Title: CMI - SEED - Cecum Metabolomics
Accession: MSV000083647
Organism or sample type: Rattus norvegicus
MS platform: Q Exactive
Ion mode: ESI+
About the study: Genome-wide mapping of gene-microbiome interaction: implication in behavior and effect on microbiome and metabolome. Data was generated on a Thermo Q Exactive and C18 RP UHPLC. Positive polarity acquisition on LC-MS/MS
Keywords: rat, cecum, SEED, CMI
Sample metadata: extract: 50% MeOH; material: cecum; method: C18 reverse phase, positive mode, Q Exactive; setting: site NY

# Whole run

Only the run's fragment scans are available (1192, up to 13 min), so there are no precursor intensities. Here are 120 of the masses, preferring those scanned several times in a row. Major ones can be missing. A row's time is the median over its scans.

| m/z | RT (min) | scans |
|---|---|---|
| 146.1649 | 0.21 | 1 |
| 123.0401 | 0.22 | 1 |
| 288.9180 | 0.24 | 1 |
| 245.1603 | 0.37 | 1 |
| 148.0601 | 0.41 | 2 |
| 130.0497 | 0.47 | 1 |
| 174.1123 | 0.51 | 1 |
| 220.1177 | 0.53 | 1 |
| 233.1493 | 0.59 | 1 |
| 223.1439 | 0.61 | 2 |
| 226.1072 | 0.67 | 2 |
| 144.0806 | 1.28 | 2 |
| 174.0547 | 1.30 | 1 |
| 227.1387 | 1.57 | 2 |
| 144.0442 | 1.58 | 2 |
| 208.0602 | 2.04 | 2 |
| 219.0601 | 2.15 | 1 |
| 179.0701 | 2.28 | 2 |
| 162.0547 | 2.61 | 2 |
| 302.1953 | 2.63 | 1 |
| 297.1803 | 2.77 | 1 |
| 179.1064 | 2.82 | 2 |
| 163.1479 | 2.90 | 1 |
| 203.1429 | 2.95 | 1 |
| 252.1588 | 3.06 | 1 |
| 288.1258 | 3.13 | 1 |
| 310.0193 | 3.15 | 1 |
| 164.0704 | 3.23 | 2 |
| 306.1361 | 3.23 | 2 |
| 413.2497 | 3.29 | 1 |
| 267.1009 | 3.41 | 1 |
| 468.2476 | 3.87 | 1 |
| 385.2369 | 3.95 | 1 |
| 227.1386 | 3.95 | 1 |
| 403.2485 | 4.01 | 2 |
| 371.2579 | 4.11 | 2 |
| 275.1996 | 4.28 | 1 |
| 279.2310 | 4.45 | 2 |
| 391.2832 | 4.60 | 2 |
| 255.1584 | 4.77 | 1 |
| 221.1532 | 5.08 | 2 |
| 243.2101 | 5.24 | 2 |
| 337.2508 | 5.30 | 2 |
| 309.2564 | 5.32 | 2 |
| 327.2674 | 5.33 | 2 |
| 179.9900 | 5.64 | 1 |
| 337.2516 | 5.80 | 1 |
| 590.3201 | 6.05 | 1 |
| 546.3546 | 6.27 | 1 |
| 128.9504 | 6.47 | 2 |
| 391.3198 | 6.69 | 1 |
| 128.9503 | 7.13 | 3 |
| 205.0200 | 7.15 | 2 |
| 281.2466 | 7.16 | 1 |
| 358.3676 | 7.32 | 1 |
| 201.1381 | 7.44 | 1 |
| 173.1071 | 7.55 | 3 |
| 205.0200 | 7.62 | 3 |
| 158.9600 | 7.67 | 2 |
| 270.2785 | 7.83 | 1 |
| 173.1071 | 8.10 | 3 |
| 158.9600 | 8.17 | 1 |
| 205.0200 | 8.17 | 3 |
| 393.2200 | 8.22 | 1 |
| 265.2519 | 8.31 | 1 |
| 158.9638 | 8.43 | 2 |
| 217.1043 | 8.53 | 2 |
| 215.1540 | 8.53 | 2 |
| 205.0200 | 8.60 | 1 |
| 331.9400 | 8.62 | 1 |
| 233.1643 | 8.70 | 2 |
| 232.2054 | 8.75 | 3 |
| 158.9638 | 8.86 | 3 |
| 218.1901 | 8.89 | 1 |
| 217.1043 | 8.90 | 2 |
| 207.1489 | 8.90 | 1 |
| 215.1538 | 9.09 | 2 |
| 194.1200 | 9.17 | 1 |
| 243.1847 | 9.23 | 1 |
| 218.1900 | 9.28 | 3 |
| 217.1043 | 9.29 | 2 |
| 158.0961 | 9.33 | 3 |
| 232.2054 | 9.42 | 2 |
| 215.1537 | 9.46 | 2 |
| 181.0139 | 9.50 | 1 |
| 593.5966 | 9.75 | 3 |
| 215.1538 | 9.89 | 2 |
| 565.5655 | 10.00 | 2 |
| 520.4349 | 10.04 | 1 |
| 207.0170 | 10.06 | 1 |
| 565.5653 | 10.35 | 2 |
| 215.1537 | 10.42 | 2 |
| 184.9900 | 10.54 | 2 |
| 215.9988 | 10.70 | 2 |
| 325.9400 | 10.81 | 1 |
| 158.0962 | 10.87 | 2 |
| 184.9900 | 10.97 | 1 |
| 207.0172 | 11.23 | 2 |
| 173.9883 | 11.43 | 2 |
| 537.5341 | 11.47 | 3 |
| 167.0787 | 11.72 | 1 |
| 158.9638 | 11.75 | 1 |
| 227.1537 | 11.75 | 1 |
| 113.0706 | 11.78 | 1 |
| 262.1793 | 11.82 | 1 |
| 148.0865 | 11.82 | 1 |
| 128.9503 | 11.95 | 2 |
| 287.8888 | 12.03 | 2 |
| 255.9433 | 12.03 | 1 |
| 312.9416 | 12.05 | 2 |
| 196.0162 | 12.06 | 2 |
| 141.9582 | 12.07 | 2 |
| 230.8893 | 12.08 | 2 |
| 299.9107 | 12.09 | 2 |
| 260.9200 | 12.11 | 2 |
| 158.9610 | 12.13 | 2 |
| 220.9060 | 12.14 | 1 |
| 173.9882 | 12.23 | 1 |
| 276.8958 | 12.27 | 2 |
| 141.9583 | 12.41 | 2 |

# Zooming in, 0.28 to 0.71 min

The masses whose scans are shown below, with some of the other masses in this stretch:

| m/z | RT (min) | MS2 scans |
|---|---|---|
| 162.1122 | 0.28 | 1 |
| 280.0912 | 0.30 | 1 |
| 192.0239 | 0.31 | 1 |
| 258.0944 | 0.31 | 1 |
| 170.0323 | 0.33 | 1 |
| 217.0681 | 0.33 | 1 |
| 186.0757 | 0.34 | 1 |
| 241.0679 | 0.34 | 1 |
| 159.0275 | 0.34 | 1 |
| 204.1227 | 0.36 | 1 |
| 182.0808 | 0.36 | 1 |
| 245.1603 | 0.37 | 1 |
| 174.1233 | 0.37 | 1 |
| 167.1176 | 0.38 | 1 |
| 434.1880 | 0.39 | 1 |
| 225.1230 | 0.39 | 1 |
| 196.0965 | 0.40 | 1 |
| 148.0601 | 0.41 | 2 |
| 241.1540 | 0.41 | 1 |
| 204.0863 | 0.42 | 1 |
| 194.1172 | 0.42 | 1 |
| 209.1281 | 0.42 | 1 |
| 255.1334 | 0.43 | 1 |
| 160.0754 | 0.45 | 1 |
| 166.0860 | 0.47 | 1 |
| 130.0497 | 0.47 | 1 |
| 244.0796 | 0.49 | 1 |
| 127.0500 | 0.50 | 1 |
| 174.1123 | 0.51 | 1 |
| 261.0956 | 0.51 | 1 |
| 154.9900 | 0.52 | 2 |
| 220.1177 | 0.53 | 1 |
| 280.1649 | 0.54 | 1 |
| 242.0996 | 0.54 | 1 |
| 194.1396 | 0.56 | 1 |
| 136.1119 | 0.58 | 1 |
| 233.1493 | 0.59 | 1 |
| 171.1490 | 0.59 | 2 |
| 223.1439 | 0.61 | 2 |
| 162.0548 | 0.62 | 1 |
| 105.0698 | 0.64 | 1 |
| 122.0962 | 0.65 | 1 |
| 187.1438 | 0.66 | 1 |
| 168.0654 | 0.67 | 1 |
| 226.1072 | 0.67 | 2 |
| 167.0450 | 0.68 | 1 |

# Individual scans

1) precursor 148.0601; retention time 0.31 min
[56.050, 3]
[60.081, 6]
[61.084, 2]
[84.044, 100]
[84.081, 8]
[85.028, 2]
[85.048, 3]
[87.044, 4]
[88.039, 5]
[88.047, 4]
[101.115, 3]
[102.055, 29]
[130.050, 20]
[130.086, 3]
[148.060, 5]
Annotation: Neutral formula C5H9NO4 ([M+H]+); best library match glutamic acid, SMILES NC(CCC(=O)O)C(=O)O. Compound class: Organic acids and derivatives > Carboxylic acids and derivatives.
Annotated peaks: m/z 148.060 C5H10NO4+ precursor; m/z 130.050 C5H8NO3+ (H2O lost); m/z 102.055 C4H8NO2+ (CH2O2 lost); m/z 85.028 C4H5O2+ (CH5NO2 lost); m/z 84.044 C4H6NO+ (CH2O2 + H2O lost); m/z 56.050 C3H6N+ (C2H4O4 lost)

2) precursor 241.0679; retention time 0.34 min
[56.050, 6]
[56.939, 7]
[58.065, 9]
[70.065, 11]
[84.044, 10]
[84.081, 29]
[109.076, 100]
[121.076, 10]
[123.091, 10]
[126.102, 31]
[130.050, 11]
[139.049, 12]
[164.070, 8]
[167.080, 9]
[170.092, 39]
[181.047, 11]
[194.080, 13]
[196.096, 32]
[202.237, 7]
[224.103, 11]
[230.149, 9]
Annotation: Neutral losses: C2H4O2 to 181.047. By mass alone: 170.092 C7H12N3O2+, 139.049 C6H7N2O2+, 130.050 C5H8NO3+, 121.076 C7H9N2+, 109.076 C6H9N2+, 84.044 C4H6NO+, 70.065 C4H8N+, 56.050 C3H6N+. No formula scored well. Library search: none.

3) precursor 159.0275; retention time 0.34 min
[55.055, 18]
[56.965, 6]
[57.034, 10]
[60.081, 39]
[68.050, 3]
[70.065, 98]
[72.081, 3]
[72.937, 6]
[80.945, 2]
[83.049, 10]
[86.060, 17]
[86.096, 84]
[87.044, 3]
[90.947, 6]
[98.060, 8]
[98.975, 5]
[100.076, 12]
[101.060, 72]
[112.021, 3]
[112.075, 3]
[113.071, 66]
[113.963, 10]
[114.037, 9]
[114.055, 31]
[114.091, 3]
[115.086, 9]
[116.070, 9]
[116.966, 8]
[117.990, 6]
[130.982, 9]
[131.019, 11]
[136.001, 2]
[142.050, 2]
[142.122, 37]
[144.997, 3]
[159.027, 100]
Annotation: Best ion formula, uncertain: C5H4N4NaO+. Possibly formed in the source. Some main peaks are unassigned, so the spectrum may be mixed.

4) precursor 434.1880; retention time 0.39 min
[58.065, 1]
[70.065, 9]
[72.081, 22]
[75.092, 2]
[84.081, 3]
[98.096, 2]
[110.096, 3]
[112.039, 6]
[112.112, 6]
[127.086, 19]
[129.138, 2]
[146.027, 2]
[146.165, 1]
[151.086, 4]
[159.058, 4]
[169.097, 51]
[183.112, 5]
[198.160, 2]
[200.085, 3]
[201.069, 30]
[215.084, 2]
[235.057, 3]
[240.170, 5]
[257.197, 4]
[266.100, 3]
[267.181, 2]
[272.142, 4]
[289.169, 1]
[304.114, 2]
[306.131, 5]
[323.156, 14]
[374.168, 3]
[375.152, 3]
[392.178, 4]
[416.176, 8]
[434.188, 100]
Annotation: C17H32N5O4S2+; most likely C17H31N5O4S2 as [M+H]+. No structure assigned. Confidence 0.87. Likely class: Carboxylic acids and derivatives.
Annotated peaks: m/z 434.188 C17H32N5O4S2+ precursor; m/z 416.176 C17H30N5O3S2+ (H2O lost); m/z 392.178 C15H30N5O3S2+ (C2H2O lost); m/z 375.152 C15H27N4O3S2+ (C2H5NO lost); m/z 323.156 C12H27N4O2S2+; m/z 306.131 C12H24N3O2S2+; m/z 272.142 C12H22N3O2S+; m/z 257.197 C12H25N4O2+; m/z 240.170 C12H22N3O2+; m/z 200.085 C8H14N3OS+; m/z 183.112 C9H15N2O2+; m/z 169.097 C8H13N2O2+; m/z 159.058 C6H11N2OS+; m/z 151.086 C8H11N2O+; m/z 127.086 C6H11N2O+; m/z 112.112 C7H14N+; m/z 112.039 C5H6NO2+; m/z 110.096 C7H12N+; m/z 84.081 C5H10N+; m/z 72.081 C4H10N+; m/z 70.065 C4H8N+

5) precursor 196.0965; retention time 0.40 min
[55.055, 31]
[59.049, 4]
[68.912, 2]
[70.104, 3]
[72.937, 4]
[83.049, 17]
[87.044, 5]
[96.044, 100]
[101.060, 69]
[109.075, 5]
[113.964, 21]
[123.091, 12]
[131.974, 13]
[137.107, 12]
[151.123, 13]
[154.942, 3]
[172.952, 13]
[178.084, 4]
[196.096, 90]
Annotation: Composition C10H14NO3+; not identified further. This scan alone may not settle the call. Confidence 0.97.
Annotated peaks: m/z 196.096 C10H14NO3+ precursor; m/z 101.060 C5H9O2+ (C5H5NO lost); m/z 96.044 C5H6NO+; m/z 87.044 C4H7O2+; m/z 83.049 C5H7O+; m/z 55.055 C4H7+
Possible structures for C10H13NO3 [M+H]+ (probability): 5-(4-oxo-1-pyridinyl)pentanoic acid, O=C(O)CCCCn1ccc(=O)cc1: 10%; not listed: 90%

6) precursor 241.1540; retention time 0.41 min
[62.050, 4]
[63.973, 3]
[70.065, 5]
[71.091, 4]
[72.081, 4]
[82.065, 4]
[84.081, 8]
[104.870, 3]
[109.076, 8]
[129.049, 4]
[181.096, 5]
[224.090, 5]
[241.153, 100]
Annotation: C12H21N2O3+; most likely C12H20N2O3 as [M+H]+. No structure assigned. Confidence 0.82.
Annotated peaks: m/z 241.153 C12H21N2O3+ precursor; m/z 181.096 C9H13N2O2+ (C3H8O lost); m/z 109.076 C6H9N2+; m/z 84.081 C5H10N+; m/z 82.065 C5H8N+; m/z 72.081 C4H10N+; m/z 70.065 C4H8N+

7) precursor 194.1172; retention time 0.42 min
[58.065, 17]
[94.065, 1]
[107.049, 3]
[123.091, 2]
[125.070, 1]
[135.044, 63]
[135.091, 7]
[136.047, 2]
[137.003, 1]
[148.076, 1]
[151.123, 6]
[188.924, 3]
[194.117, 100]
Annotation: [M]+ of C11H16NO2; best candidate, uncertain: (4-carboxyphenyl)methyl-trimethylazanium, C[N+](C)(C)Cc1ccc(C(=O)O)cc1. Confidence 0.56.
Annotated peaks: m/z 194.117 C11H16NO2+ precursor; m/z 135.044 C8H7O2+ (C3H9N lost); m/z 107.049 C7H7O+ (C4H9NO lost); m/z 58.065 C3H8N+
Possible structures for C11H16NO2 [M]+ (probability): (4-carboxyphenyl)methyl-trimethylazanium, C[N+](C)(C)Cc1ccc(C(=O)O)cc1: 56%; (3-carboxyphenyl)methyl-trimethylazanium, C[N+](C)(C)Cc1cccc(C(=O)O)c1: 6%; not listed: 38%

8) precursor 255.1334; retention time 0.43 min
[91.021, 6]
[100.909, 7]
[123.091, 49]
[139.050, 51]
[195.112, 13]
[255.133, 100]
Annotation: C12H19N2O4+; most likely C12H18N2O4 as [M+H]+. No structure assigned. Confidence 0.86.
Annotated peaks: m/z 255.133 C12H19N2O4+ precursor; m/z 195.112 C10H15N2O2+ (C2H4O2 lost); m/z 139.050 C6H7N2O2+; m/z 123.091 C7H11N2+

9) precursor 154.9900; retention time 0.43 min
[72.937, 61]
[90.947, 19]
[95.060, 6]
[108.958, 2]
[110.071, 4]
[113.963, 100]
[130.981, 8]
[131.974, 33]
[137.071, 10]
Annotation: Reads as inorganic or metal-containing ion. Confidence 0.80.

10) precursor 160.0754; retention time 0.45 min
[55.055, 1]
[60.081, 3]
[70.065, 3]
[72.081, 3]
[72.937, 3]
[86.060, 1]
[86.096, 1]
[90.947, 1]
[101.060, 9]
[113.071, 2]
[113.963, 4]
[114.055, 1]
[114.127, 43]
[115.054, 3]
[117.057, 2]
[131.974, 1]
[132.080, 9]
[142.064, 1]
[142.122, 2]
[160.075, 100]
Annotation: Best ion formula, uncertain: C10H10NO+.

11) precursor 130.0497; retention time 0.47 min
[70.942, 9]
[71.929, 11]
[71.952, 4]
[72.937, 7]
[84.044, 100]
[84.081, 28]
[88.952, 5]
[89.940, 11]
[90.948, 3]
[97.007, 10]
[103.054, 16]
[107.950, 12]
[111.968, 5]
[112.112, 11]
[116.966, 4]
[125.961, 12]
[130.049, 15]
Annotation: Appears at about the same time as scan 1, and the two masses fit one molecule, C5H9NO4, as [M+H]+ there and [M+H-H2O]+ here. From this scan alone: [M+H]+ of C5H7NO3; best candidate, uncertain: Pyroglutamic acid, O=C1CCC(C(=O)O)N1.

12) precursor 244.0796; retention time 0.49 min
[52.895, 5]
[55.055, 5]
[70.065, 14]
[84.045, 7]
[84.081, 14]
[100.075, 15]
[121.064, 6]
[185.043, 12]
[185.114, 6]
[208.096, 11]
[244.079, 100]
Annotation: Best ion formula, uncertain: C8H15NNaO6+. This scan alone may not settle the call. Confidence 0.50.
Annotated peaks: m/z 244.079 C8H15NNaO6+ precursor; m/z 185.043 C8H9O5+; m/z 121.064 C8H9O+; m/z 100.075 C5H10NO+; m/z 84.081 C5H10N+; m/z 84.045 C4H6NO+; m/z 70.065 C4H8N+
Possible structures for C8H15NO6 [M+Na]+ (probability): N-acetylglucosamine, CC(=O)NC1C(O)OC(CO)C(O)C1O: 15%; N-Acetyl-D-Mannosamine, CC(=O)NC(C=O)C(O)C(O)C(O)CO: 8%; not listed: 77%

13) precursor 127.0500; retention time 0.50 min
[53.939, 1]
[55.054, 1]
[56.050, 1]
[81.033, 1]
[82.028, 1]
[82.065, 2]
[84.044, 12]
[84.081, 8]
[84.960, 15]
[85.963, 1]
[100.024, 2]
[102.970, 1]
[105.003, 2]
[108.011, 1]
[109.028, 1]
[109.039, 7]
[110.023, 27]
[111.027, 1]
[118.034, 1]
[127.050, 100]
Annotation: [M+H]+ of C5H6N2O2; a weak lead is Thymine, Cc1cnc(O)nc1O or something close to it. Confidence 0.59.
Annotated peaks: m/z 127.050 C5H7N2O2+ precursor; m/z 110.023 C5H4NO2+ (NH3 lost); m/z 109.039 C5H5N2O+ (H2O lost); m/z 84.044 C4H6NO+ (HNCO lost); m/z 82.028 C4H4NO+ (CH3NO lost)
Possible structures for C5H6N2O2 [M+H]+ (probability): Thymine, Cc1cnc(O)nc1O: 49%; not listed: 51%

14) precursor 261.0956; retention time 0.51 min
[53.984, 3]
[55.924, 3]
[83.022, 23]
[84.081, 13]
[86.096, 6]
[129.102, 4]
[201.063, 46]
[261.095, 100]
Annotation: By mass alone: 129.102 C6H13N2O+, 86.096 C5H12N+, 84.081 C5H10N+. No formula scored well. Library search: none.

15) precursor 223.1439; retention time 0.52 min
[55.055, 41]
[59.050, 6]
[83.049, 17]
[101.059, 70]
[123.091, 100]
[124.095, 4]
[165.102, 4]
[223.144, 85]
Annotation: Best ion formula, uncertain: C12H19N2O2+. Confidence 0.84.
Annotated peaks: m/z 223.144 C12H19N2O2+ precursor; m/z 165.102 C9H13N2O+ (C3H6O lost); m/z 123.091 C7H11N2+; m/z 101.059 C5H9O2+; m/z 83.049 C5H7O+; m/z 59.050 C3H7O+; m/z 55.055 C4H7+

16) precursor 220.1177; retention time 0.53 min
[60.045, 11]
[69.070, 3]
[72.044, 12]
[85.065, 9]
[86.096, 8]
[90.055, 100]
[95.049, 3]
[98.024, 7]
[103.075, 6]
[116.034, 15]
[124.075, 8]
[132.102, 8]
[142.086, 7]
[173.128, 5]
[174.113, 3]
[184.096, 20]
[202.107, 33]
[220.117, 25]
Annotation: Putatively pantothenic acid (C9H17NO5, [M+H]+): CC(C)(CO)C(O)C(=O)NCCC(=O)O. Compound class: Organic oxygen compounds > Organooxygen compounds.
Annotated peaks: m/z 220.117 C9H18NO5+ precursor; m/z 202.107 C9H16NO4+ (H2O lost); m/z 184.096 C9H14NO3+ (2 H2O lost); m/z 174.113 C8H16NO3+ (CH2O2 lost); m/z 142.086 C7H12NO2+ (C2H6O3 lost); m/z 124.075 C7H10NO+; m/z 116.034 C4H6NO3+; m/z 103.075 C5H11O2+; m/z 98.024 C4H4NO2+; m/z 95.049 C6H7O+; m/z 90.055 C3H8NO2+; m/z 86.096 C5H12N+; m/z 85.065 C5H9O+; m/z 72.044 C3H6NO+; m/z 69.070 C5H9+

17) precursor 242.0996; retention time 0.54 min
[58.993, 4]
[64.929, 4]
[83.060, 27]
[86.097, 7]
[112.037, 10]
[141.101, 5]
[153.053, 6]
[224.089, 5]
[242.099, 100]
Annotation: Elutes with scan 16, and the two masses fit one molecule, C9H17NO5, as [M+H]+ there and [M+Na]+ here. That would make the ion C9H17NNaO5+.

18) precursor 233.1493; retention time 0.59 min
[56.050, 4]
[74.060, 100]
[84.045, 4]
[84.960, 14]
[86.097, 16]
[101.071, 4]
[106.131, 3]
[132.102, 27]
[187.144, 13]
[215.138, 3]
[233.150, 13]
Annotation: C10H21N2O4+; most likely C10H20N2O4 as [M+H]+. No structure assigned. Confidence 0.98. Likely class: Carboxylic acids and derivatives.
Annotated peaks: m/z 233.150 C10H21N2O4+ precursor; m/z 187.144 C9H19N2O2+ (CH2O2 lost); m/z 132.102 C6H14NO2+; m/z 101.071 C4H9N2O+; m/z 86.097 C5H12N+; m/z 74.060 C3H8NO+

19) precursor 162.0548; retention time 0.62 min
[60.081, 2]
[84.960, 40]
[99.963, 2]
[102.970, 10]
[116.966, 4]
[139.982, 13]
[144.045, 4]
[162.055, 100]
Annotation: Reads as metal adduct ion. Confidence 0.53.

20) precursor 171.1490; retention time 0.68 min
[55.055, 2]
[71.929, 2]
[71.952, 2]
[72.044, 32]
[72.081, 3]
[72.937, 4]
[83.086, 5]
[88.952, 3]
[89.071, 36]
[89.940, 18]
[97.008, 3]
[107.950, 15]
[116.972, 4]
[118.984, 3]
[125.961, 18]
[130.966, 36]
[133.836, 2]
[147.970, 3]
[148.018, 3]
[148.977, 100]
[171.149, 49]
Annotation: Best ion formula, uncertain: C9H19N2O+. Some main peaks are unassigned, so the spectrum may be mixed.

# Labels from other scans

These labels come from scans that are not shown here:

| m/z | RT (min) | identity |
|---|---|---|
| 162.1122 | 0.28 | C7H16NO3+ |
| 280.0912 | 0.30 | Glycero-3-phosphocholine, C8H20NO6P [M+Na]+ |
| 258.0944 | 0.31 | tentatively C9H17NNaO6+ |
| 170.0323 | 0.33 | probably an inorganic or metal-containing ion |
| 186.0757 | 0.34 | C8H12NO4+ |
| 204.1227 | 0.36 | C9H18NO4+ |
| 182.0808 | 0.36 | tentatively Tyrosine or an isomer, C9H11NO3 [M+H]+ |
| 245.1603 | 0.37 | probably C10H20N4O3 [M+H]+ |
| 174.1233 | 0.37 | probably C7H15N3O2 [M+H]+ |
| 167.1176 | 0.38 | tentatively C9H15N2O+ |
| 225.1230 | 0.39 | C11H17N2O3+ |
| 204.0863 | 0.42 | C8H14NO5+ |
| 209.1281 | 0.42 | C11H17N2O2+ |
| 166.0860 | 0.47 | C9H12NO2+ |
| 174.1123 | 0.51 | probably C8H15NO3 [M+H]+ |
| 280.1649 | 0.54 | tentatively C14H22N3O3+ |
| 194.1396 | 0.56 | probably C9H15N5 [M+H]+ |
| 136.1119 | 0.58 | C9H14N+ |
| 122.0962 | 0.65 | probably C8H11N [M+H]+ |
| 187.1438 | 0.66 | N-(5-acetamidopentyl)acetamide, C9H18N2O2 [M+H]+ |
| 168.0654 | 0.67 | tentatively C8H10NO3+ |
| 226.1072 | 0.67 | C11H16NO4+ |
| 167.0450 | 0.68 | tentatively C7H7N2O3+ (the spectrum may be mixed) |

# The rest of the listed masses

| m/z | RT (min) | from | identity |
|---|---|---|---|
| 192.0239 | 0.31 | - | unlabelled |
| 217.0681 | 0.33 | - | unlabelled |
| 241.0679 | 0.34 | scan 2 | unlabelled |
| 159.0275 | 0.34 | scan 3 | tentatively C5H4N4NaO+ (the spectrum may be mixed) |
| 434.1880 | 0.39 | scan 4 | probably C17H31N5O4S2 [M+H]+ |
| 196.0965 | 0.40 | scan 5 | probably C10H14NO3+ |
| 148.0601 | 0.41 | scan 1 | putatively glutamic acid, C5H9NO4 [M+H]+ |
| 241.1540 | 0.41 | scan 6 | probably C12H20N2O3 [M+H]+ |
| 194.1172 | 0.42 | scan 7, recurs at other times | tentatively (4-carboxyphenyl)methyl-trimethylazanium, C11H16NO2 [M]+, usually a lab contaminant (perhaps background, or a peak's tail) |
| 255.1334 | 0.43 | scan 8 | probably C12H18N2O4 [M+H]+ |
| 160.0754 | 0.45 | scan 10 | tentatively C10H10NO+ |
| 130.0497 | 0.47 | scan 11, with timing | tentatively Pyroglutamic acid, C5H7NO3 [M+H]+, though it may just be [M+H-H2O]+ of the molecule that gives 148.0601 (putatively glutamic acid) |
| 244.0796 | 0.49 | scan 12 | tentatively C8H15NNaO6+ |
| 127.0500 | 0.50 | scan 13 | tentatively Thymine or an isomer, C5H6N2O2 [M+H]+ |
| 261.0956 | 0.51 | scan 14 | unlabelled |
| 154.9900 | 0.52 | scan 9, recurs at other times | probably an inorganic or metal-containing ion (perhaps background, or a peak's tail) |
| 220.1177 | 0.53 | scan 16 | putatively pantothenic acid, C9H17NO5 [M+H]+ |
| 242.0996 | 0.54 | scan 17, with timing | probably [M+Na]+ of the molecule that gives 220.1177 (putatively pantothenic acid) |
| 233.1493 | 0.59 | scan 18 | probably C10H20N2O4 [M+H]+ |
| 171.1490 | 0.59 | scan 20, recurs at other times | tentatively C9H19N2O+ (the spectrum may be mixed) (perhaps background, or a peak's tail) |
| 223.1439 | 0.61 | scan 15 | tentatively C12H19N2O2+ |
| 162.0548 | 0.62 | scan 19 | probably a metal adduct ion |
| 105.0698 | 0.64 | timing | probably [M+H-NH3]+ of the molecule that gives 122.0962 (C8H11N) |

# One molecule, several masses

- At 0.53 min, 2 masses probably come from one molecule, putatively pantothenic acid (C9H17NO5): 220.1177 [M+H]+ and 242.0996 [M+Na]+.
- At 0.65 min, 2 masses probably come from one molecule, C8H11N: 122.0962 [M+H]+ and 105.0698 [M+H-NH3]+.